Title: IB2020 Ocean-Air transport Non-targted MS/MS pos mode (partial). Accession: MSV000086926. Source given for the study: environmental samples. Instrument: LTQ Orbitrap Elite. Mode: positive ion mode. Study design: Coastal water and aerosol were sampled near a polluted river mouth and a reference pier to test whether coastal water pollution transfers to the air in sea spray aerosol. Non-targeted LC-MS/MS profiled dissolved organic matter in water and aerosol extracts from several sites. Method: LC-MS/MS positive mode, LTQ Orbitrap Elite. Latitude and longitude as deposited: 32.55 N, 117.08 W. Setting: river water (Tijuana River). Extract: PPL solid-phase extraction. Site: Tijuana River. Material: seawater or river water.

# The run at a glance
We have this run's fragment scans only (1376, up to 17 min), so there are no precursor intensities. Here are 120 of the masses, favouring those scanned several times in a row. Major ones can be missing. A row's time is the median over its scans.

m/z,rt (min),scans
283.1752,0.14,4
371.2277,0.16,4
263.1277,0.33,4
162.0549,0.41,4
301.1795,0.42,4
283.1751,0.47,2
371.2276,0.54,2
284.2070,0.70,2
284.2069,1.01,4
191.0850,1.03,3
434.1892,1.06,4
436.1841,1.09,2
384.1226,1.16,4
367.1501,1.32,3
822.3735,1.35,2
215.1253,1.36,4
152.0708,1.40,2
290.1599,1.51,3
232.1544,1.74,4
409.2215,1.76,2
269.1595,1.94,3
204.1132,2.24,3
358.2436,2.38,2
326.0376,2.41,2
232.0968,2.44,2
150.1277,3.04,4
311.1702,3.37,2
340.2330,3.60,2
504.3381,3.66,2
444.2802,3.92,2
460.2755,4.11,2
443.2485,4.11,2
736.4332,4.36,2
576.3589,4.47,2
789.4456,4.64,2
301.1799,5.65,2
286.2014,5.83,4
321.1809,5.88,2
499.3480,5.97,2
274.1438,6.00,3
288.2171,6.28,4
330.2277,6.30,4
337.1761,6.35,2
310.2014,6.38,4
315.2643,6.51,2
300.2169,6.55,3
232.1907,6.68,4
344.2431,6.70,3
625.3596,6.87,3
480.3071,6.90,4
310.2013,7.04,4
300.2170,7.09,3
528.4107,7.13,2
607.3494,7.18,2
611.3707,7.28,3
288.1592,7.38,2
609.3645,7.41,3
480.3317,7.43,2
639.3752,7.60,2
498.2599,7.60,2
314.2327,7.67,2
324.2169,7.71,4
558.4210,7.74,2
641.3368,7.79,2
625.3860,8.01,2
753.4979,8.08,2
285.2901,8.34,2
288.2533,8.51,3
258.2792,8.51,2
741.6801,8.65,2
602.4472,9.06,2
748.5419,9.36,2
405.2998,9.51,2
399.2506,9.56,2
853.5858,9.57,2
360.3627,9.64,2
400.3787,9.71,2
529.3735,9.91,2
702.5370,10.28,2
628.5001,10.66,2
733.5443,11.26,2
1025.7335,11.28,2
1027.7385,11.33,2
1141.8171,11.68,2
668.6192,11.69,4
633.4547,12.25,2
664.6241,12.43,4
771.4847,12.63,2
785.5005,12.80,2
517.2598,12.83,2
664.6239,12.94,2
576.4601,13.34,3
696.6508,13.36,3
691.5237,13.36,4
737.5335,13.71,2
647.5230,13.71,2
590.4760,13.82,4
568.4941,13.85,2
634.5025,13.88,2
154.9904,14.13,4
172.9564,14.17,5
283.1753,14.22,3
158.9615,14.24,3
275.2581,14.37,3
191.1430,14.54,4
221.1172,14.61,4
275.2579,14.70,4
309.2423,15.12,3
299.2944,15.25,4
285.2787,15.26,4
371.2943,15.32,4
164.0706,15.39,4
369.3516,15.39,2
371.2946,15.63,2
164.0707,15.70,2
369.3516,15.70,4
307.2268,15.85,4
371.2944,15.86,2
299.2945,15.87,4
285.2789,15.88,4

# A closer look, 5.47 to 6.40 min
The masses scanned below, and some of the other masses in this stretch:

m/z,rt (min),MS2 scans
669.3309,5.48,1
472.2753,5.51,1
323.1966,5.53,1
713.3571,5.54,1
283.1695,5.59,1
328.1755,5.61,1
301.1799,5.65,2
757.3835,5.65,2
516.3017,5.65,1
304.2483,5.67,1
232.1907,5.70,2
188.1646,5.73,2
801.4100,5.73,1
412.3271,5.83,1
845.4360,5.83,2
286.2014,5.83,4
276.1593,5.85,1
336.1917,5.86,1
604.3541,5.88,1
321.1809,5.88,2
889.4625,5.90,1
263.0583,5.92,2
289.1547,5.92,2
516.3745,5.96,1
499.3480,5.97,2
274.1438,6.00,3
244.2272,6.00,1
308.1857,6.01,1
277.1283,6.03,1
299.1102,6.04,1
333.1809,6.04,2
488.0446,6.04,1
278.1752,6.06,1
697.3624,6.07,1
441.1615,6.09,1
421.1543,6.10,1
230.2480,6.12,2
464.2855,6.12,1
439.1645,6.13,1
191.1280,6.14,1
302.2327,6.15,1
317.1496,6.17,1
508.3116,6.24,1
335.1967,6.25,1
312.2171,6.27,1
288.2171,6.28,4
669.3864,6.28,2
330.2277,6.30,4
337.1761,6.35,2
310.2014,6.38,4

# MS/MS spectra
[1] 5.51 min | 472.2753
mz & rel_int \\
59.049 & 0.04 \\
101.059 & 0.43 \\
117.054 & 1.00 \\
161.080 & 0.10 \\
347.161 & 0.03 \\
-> Likely formula C20H38O11 ([M+NH4]+, ion C20H42NO11+). Confidence 0.93.
Peak assignments:
- m/z 161.080 C7H13O4+
- m/z 117.054 C5H9O3+
- m/z 101.059 C5H9O2+
- m/z 59.049 C3H7O+
Ranked candidates for C20H38O11 [M+NH4]+:
- 12% CCOC(=O)CCOCCOCCOCCOCCOCCOCCOCC(=O)OC
- 5% COC(=O)COCCOCCOCCOCCOCCOCCOCCOCC(C)=O (in silico)
- 3% COC(=O)CCCOCCOCCOCCOCCOCCOCCOCC(=O)OC (in silico)
- 80% something else

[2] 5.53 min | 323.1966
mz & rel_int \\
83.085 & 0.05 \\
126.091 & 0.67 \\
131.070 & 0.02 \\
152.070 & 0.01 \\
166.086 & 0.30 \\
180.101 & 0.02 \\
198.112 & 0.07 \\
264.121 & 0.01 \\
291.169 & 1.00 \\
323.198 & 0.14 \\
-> Likely formula C17H26N2O4 ([M+H]+, ion C17H27N2O4+). Confidence 0.74.
Peak assignments:
- m/z 323.198 C17H27N2O4+ (precursor)
- m/z 291.169 C16H23N2O3+ (loss of CH4O)
- m/z 198.112 C10H16NO3+
- m/z 166.086 C9H12NO2+
- m/z 126.091 C7H12NO+
- m/z 83.085 C6H11+

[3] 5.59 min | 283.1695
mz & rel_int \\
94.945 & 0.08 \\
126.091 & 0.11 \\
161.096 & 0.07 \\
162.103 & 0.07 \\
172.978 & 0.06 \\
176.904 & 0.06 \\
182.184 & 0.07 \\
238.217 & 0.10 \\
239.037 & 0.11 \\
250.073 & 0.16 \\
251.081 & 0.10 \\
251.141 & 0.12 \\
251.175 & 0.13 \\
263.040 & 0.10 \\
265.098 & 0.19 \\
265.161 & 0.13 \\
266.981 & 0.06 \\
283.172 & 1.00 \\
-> Best ion formula, uncertain: C19H23O2+. A better scan would help confirm this.

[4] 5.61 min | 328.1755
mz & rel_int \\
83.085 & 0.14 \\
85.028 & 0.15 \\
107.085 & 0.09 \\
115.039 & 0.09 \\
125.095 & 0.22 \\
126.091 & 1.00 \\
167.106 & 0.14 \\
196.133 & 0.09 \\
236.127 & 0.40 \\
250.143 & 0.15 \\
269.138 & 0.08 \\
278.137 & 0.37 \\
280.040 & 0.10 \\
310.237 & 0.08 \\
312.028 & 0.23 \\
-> Best ion formula, uncertain: C16H26NO6+. Confidence 0.66.
Peak assignments:
- m/z 278.137 C15H20NO4+
- m/z 269.138 C14H21O5+ (loss of C2H5NO)
- m/z 250.143 C14H20NO3+ (loss of C2H6O3)
- m/z 236.127 C13H18NO3+ (loss of C3H8O3)
- m/z 196.133 C11H18NO2+
- m/z 167.106 C10H15O2+
- m/z 126.091 C7H12NO+
- m/z 125.095 C8H13O+
- m/z 115.039 C5H7O3+
- m/z 107.085 C8H11+
- m/z 85.028 C4H5O2+
- m/z 83.085 C6H11+

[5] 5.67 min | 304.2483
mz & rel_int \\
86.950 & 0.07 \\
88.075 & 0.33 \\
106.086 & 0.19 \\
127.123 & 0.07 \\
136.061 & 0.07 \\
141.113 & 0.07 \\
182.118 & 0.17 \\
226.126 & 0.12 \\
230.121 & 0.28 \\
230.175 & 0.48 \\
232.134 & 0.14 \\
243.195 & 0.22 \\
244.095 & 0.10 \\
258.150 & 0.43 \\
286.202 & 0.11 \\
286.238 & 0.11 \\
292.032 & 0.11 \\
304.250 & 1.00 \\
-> Likely formula C16H33NO4 ([M+H]+, ion C16H34NO4+).

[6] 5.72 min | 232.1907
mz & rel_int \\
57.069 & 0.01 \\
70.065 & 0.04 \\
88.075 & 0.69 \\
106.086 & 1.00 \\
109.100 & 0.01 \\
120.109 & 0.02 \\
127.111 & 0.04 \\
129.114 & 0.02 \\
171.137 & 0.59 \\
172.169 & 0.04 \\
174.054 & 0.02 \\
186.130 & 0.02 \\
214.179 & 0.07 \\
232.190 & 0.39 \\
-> Likely N,N-bis(2-hydroxyethyl)octanamide, CCCCCCCC(=O)N(CCO)CCO (C12H25NO3, [M+H]+). Confidence 0.78.
Peak assignments:
- m/z 232.190 C12H26NO3+ (precursor)
- m/z 214.179 C12H24NO2+ (loss of H2O)
- m/z 172.169 C10H22NO+ (loss of C2H4O2)
- m/z 171.137 C10H19O2+ (loss of C2H7NO)
- m/z 127.111 C8H15O+ from *C(=O)CCCCCCC
- m/z 106.086 C4H12NO2+ from *N(CCO)CCO
- m/z 88.075 C4H10NO+
Ranked candidates for C12H25NO3 [M+H]+:
- 78% N,N-bis(2-hydroxyethyl)octanamide, CCCCCCCC(=O)N(CCO)CCO
- 22% something else

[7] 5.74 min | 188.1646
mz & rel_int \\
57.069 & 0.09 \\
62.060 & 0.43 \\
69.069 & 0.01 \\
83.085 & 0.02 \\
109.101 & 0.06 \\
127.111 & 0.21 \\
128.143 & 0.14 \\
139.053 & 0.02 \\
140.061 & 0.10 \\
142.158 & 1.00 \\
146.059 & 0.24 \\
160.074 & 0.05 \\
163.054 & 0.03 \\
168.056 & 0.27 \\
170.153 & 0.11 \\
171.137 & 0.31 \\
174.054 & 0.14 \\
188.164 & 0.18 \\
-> The ion is C10H22NO2+. Confidence 1.00.
Peak assignments:
- m/z 188.164 C10H22NO2+ (precursor)
- m/z 171.137 C10H19O2+ (loss of NH3)
- m/z 170.153 C10H20NO+ (loss of H2O)
- m/z 142.158 C9H20N+ (loss of CH2O2)
- m/z 128.143 C8H18N+ (loss of C2H4O2)
- m/z 127.111 C8H15O+ (loss of C2H7NO)
- m/z 109.101 C8H13+
- m/z 62.060 C2H8NO+
- m/z 57.069 C4H9+

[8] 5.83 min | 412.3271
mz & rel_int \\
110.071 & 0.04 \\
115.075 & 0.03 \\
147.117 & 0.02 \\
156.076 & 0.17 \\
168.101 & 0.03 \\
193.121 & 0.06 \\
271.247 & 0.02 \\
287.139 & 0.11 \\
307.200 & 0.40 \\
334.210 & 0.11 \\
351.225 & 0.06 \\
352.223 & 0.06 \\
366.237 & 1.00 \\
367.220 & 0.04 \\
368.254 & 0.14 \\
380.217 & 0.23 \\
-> Best ion formula, uncertain: C20H46NO7+. A better scan would help confirm this.

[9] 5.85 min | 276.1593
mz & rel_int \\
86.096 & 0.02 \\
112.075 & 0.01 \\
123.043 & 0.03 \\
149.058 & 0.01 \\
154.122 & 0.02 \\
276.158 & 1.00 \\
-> Likely formula C16H21NO3 ([M+H]+, ion C16H22NO3+). Confidence 0.89.
Peak assignments:
- m/z 276.158 C16H22NO3+ (precursor)
- m/z 154.122 C9H16NO+
- m/z 149.058 C9H9O2+
- m/z 123.043 C7H7O2+
- m/z 112.075 C6H10NO+
- m/z 86.096 C5H12N+
Ranked candidates for C16H21NO3 [M+H]+:
- 15% O=C(C=CCCc1ccc(O)c(O)c1)N1CCCCC1 (in silico)
- 85% something else

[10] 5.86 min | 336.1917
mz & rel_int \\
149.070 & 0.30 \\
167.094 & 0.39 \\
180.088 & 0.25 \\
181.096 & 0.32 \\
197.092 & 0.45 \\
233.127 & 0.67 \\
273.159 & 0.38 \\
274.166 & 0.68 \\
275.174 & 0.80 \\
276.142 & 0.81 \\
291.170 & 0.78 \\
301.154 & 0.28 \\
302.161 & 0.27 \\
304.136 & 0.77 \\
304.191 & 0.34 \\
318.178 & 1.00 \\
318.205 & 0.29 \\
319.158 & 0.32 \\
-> Likely formula C17H25N3O4 ([M+H]+, ion C17H26N3O4+). Confidence 0.79.
Peak assignments:
- m/z 302.161 C17H22N2O3+•
- m/z 301.154 C17H21N2O3+ (loss of H2O + NH3)
- m/z 291.170 C16H23N2O3+ (loss of CH3NO)
- m/z 275.174 C16H23N2O2+ (loss of CH3NO2)
- m/z 274.166 C16H22N2O2+•
- m/z 273.159 C16H21N2O2+ (loss of CH5NO2)
- m/z 233.127 C13H17N2O2+
- m/z 197.092 C9H13N2O3+
- m/z 181.096 C9H13N2O2+
- m/z 180.088 C9H12N2O2+•
- m/z 167.094 C9H13NO2+•
- m/z 149.070 C8H9N2O+

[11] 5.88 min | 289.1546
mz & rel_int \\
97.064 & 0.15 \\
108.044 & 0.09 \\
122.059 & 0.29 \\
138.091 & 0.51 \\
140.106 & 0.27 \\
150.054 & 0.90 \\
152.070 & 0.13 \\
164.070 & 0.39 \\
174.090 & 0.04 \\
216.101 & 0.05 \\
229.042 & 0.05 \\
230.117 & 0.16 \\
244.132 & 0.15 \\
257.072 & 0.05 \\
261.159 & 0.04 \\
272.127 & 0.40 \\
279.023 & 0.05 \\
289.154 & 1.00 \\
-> The ion is C16H21N2O3+. Confidence 0.99.
Peak assignments:
- m/z 289.154 C16H21N2O3+ (precursor)
- m/z 272.127 C16H18NO3+ (loss of NH3)
- m/z 261.159 C15H21N2O2+ (loss of CO)
- m/z 244.132 C15H18NO2+ (loss of CH3NO)
- m/z 230.117 C14H16NO2+ (loss of C2H5NO)
- m/z 216.101 C13H14NO2+ (loss of C3H7NO)
- m/z 174.090 C11H12NO+
- m/z 164.070 C9H10NO2+
- m/z 152.070 C8H10NO2+
- m/z 150.054 C8H8NO2+
- m/z 140.106 C8H14NO+
- m/z 138.091 C8H12NO+
- m/z 122.059 C7H8NO+
- m/z 108.044 C6H6NO+
- m/z 97.064 C6H9O+

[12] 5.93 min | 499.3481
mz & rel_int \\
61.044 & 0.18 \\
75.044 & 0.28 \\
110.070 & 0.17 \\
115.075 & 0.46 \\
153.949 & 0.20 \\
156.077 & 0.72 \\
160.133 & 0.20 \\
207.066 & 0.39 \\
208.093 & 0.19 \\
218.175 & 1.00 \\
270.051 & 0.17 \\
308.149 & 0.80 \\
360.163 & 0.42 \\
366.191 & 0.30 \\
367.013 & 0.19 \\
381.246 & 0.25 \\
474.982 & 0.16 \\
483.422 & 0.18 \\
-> The ion is C24H51O10+. A better scan would help confirm this.

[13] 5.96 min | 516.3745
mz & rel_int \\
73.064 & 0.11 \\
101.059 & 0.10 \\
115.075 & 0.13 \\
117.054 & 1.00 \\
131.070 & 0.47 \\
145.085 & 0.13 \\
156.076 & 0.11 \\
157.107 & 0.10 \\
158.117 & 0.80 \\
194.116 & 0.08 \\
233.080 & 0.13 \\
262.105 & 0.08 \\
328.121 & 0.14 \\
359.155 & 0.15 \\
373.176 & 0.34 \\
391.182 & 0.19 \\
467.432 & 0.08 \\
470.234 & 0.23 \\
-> The ion is C24H54NO10+. A better scan would help confirm this. Confidence 0.93.
Peak assignments:
- m/z 194.116 C11H16NO2+
- m/z 158.117 C8H16NO2+
- m/z 145.085 C7H13O3+
- m/z 131.070 C6H11O3+
- m/z 117.054 C5H9O3+
- m/z 115.075 C6H11O2+
- m/z 101.059 C5H9O2+
- m/z 73.064 C4H9O+

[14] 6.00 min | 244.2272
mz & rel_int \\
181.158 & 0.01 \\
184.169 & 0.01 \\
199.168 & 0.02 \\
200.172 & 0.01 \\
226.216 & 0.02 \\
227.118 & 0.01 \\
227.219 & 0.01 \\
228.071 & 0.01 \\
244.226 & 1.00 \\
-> Likely formula C14H29NO2 ([M+H]+, ion C14H30NO2+). Confidence 0.86.
Peak assignments:
- m/z 244.226 C14H30NO2+ (precursor)
- m/z 226.216 C14H28NO+ (loss of H2O)
- m/z 199.168 C12H23O2+ (loss of C2H7N)
- m/z 184.169 C11H22NO+ (loss of C3H8O)
- m/z 181.158 C12H21O+

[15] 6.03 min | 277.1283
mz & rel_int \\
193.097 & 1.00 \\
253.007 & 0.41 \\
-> Best ion formula, uncertain: C12H21O7+. A better scan would help confirm this.

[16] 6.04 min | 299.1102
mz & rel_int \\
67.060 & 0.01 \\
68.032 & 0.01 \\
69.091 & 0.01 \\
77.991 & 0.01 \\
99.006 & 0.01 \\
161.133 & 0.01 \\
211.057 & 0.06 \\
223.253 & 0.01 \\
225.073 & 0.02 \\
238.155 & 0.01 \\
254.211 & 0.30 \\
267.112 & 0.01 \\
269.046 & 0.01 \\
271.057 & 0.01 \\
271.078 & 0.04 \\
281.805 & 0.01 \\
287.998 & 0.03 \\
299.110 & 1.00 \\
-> Best ion formula, uncertain: C12H20NaO7+. A better scan would help confirm this.

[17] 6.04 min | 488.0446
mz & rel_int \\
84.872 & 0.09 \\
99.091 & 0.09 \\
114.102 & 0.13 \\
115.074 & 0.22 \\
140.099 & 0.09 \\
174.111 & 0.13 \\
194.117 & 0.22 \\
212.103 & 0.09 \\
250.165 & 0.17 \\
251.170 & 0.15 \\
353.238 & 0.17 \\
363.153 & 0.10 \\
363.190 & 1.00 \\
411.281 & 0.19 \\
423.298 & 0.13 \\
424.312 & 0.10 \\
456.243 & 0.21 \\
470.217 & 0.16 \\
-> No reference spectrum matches. No confident formula. Small ions: 114.102 C5H12N3+, 99.091 C5H11N2+.

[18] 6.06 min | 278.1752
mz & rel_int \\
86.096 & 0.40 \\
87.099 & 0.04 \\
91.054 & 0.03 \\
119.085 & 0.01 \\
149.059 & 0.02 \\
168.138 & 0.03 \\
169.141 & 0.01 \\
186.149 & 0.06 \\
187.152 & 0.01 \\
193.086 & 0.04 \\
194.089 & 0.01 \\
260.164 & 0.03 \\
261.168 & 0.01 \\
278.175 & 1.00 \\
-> Likely O=C(CCCCc1ccc(O)c(O)c1)N1CCCCC1 (C16H23NO3, [M+H]+). Confidence 0.78. Likely class: Piperidines.
Peak assignments:
- m/z 278.175 C16H24NO3+ (precursor)
- m/z 260.164 C16H22NO2+ (loss of H2O)
- m/z 193.086 C11H13O3+ from *C(=O)CCCCc1ccc(O)c(O)c1
- m/z 186.149 C10H20NO2+ (loss of C6H4O)
- m/z 168.138 C10H18NO+ from *CCCCC(=O)N1CCCCC1
- m/z 91.054 C7H7+ benzyl/tropylium
- m/z 86.096 C5H12N+ from *N1CCCCC1
Ranked candidates for C16H23NO3 [M+H]+:
- 78% O=C(CCCCc1ccc(O)c(O)c1)N1CCCCC1
- 22% something else

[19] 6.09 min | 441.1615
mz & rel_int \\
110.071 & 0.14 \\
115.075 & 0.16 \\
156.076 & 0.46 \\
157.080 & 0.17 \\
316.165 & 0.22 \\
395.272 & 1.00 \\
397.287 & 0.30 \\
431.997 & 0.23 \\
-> Best ion formula, uncertain: C22H24ClN6O2+. What was isolated is the M+2 isotope of that ion.

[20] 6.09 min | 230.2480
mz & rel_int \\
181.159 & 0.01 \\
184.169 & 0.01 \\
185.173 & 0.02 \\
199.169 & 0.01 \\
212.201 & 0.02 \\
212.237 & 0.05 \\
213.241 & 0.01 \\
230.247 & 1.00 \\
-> Likely formula C14H31NO ([M+H]+, ion C14H32NO+).

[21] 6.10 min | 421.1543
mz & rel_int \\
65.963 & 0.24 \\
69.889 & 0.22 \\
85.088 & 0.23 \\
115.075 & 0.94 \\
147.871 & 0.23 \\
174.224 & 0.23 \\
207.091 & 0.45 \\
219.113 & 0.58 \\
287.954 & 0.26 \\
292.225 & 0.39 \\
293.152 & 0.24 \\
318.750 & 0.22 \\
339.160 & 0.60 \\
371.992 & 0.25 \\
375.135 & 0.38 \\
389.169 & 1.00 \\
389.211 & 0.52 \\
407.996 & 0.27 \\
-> The ion is C22H22ClN6O+. A better scan would help confirm this.

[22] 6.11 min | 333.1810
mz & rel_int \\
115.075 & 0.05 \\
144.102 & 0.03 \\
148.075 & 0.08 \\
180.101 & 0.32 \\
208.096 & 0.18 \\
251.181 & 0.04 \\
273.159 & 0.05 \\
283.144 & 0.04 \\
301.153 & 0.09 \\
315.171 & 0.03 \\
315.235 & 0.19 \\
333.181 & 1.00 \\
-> The ion is C18H25N2O4+. Confidence 0.98.
Peak assignments:
- m/z 333.181 C18H25N2O4+ (precursor)
- m/z 301.153 C17H21N2O3+ (loss of CH4O)
- m/z 273.159 C16H21N2O2+ (loss of C2H4O2)
- m/z 208.096 C11H14NO3+
- m/z 180.101 C10H14NO2+
- m/z 148.075 C9H10NO+
- m/z 144.102 C7H14NO2+
- m/z 115.075 C6H11O2+

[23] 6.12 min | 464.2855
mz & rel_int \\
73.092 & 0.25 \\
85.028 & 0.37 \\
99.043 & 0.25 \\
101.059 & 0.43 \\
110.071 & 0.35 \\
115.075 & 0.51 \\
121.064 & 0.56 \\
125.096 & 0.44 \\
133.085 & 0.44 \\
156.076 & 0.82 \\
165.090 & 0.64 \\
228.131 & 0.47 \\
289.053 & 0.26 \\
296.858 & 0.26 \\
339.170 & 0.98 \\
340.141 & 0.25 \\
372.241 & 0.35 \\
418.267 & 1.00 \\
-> The ion is C22H42NO9+. A better scan would help confirm this.

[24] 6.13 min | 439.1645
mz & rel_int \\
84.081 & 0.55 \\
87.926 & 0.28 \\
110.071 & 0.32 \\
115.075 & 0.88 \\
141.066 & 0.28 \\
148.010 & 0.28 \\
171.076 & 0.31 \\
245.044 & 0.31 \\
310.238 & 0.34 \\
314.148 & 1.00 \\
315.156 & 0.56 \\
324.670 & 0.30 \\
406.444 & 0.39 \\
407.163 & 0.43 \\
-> Best ion formula, uncertain: C22H24ClN6O2+. A better scan would help confirm this.

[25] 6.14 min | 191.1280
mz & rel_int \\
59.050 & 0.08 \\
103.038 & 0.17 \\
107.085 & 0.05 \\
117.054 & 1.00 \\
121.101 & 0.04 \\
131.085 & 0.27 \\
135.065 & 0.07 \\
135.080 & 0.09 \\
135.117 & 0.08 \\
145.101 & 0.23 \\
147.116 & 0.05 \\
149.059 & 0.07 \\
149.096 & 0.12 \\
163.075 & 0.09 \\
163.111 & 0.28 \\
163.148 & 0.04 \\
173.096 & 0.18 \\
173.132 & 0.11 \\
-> Best ion formula, uncertain: C9H19O4+. This spectrum alone may not be enough to confirm it.

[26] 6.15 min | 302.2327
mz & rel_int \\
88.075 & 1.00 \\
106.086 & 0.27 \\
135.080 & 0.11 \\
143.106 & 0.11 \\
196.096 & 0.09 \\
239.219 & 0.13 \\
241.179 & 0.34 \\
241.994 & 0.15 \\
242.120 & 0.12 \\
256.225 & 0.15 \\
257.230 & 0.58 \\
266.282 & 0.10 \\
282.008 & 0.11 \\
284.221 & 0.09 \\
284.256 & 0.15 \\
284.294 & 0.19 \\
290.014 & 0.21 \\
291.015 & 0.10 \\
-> The ion is C16H32NO4+. A better scan would help confirm this. Confidence 0.98.
Peak assignments:
- m/z 284.221 C16H30NO3+ (loss of H2O)
- m/z 256.225 C15H30NO2+ (loss of CH2O2)
- m/z 241.179 C14H25O3+ (loss of C2H7NO)
- m/z 143.106 C8H15O2+
- m/z 135.080 C9H11O+
- m/z 106.086 C4H12NO2+
- m/z 88.075 C4H10NO+

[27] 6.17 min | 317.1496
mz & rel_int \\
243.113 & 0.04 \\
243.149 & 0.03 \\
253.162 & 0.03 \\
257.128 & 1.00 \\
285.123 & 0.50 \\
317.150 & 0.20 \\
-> Likely formula C17H20N2O4 ([M+H]+, ion C17H21N2O4+). Confidence 0.93.
Peak assignments:
- m/z 317.150 C17H21N2O4+ (precursor)
- m/z 285.123 C16H17N2O3+ (loss of CH4O)
- m/z 257.128 C15H17N2O2+ (loss of C2H4O2)
Ranked candidates for C17H20N2O4 [M+H]+:
- 14% C=CC1=C(C)C(=CC2=C(C)C(CCC(=O)OC)C(=O)N2)NC1=O (in silico)
- 4% CCC1=C(C=C2NC(=O)C(C=CC(=O)OC)=C2C)NC(=O)C1C (in silico)
- 82% something else

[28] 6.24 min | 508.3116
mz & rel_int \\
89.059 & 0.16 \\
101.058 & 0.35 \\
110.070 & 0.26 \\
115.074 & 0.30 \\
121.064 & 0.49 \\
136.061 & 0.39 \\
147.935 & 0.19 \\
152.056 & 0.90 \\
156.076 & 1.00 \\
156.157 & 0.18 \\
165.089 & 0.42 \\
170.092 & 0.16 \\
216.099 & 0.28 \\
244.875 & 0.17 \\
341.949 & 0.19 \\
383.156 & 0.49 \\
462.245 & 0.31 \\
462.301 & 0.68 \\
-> The ion is C24H46NO10+. A better scan would help confirm this.

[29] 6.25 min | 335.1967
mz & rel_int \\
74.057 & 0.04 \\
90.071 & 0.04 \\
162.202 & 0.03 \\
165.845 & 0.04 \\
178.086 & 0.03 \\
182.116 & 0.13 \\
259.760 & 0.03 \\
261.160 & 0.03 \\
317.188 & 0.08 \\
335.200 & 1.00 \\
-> Best ion formula, uncertain: C18H27N2O4+.

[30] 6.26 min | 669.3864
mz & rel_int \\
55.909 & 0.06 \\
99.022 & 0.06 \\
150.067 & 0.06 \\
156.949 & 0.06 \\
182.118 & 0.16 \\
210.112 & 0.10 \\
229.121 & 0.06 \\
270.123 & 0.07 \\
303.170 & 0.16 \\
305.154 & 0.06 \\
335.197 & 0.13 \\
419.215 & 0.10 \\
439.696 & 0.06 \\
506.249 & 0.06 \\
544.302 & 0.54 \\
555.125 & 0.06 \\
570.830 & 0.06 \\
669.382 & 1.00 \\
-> Best ion formula, uncertain: C36H53N4O8+. A better scan would help confirm this. Confidence 0.82.
Peak assignments:
- m/z 669.382 C36H53N4O8+ (precursor)
- m/z 544.302 C34H42NO5+
- m/z 506.249 C25H36N3O8+
- m/z 419.215 C22H31N2O6+
- m/z 335.197 C21H25N3O+•
- m/z 270.123 C15H16N3O2+
- m/z 229.121 C15H17O2+
- m/z 210.112 C11H16NO3+
- m/z 182.118 C10H16NO2+
- m/z 150.067 C9H10O2+•

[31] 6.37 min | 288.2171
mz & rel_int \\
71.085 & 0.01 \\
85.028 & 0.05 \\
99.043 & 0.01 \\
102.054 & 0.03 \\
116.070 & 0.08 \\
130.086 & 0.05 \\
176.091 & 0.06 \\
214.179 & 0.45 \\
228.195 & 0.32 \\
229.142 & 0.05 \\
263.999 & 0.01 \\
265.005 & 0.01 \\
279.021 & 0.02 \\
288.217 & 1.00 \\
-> The ion is C15H30NO4+. Confidence 1.00.
Peak assignments:
- m/z 288.217 C15H30NO4+ (precursor)
- m/z 229.142 C12H21O4+ (loss of C3H9N)
- m/z 228.195 C13H26NO2+ (loss of C2H4O2)
- m/z 214.179 C12H24NO2+ (loss of C3H6O2)
- m/z 176.091 C7H14NO4+
- m/z 130.086 C6H12NO2+
- m/z 116.070 C5H10NO2+
- m/z 102.054 C4H8NO2+
- m/z 85.028 C4H5O2+

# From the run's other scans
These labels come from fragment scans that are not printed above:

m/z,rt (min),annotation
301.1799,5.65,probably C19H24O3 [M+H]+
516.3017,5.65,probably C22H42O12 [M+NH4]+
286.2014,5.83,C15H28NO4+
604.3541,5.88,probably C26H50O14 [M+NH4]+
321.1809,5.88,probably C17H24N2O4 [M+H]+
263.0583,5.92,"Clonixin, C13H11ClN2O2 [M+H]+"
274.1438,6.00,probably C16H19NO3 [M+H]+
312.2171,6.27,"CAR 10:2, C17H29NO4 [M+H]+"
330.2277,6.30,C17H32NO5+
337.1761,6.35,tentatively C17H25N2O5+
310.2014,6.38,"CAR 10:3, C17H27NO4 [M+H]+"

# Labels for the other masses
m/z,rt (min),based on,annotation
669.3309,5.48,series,"likely a PEG-type polymer or detergent, one of a series 44.026 Da apart in neutral mass"
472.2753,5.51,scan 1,probably C20H38O11 [M+NH4]+
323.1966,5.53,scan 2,probably C17H26N2O4 [M+H]+
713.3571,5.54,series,"likely a PEG-type polymer or detergent, one of a series 44.026 Da apart in neutral mass"
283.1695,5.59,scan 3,tentatively C19H23O2+
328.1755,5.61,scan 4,tentatively C16H26NO6+
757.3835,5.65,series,"likely a PEG-type polymer or detergent, one of a series 44.026 Da apart in neutral mass"
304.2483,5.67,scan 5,probably C16H33NO4 [M+H]+
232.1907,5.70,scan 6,"likely N,N-bis(2-hydroxyethyl)octanamide, C12H25NO3 [M+H]+, usually a lab contaminant"
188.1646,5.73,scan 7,C10H22NO2+
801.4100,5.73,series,"likely a PEG-type polymer or detergent, one of a series 44.026 Da apart in neutral mass"
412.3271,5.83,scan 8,tentatively C20H46NO7+
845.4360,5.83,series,"likely a PEG-type polymer or detergent, one of a series 44.026 Da apart in neutral mass"
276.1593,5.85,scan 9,probably C16H21NO3 [M+H]+
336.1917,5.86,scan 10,probably C17H25N3O4 [M+H]+
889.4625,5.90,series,"likely a PEG-type polymer or detergent, one of a series 44.026 Da apart in neutral mass"
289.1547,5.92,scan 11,C16H21N2O3+
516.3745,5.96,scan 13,probably C24H54NO10+
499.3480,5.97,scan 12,probably C24H51O10+
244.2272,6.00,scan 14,probably C14H29NO2 [M+H]+
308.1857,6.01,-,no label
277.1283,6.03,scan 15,tentatively C12H21O7+
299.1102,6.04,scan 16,tentatively C12H20NaO7+
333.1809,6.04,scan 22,C18H25N2O4+
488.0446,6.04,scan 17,no label
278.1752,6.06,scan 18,"likely O=C(CCCCc1ccc(O)c(O)c1)N1CCCCC1, C16H23NO3 [M+H]+"
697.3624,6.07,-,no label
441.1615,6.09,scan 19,perhaps an isotope peak of C22H24ClN6O2+
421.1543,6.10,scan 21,probably C22H22ClN6O+
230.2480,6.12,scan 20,probably C14H31NO [M+H]+
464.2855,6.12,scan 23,probably C22H42NO9+
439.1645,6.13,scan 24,tentatively C22H24ClN6O2+
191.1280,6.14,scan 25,tentatively C9H19O4+
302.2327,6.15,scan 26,probably C16H32NO4+
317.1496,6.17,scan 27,probably C17H20N2O4 [M+H]+
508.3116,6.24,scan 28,probably C24H46NO10+
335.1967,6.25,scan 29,tentatively C18H27N2O4+
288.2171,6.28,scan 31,C15H30NO4+
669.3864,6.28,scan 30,tentatively C36H53N4O8+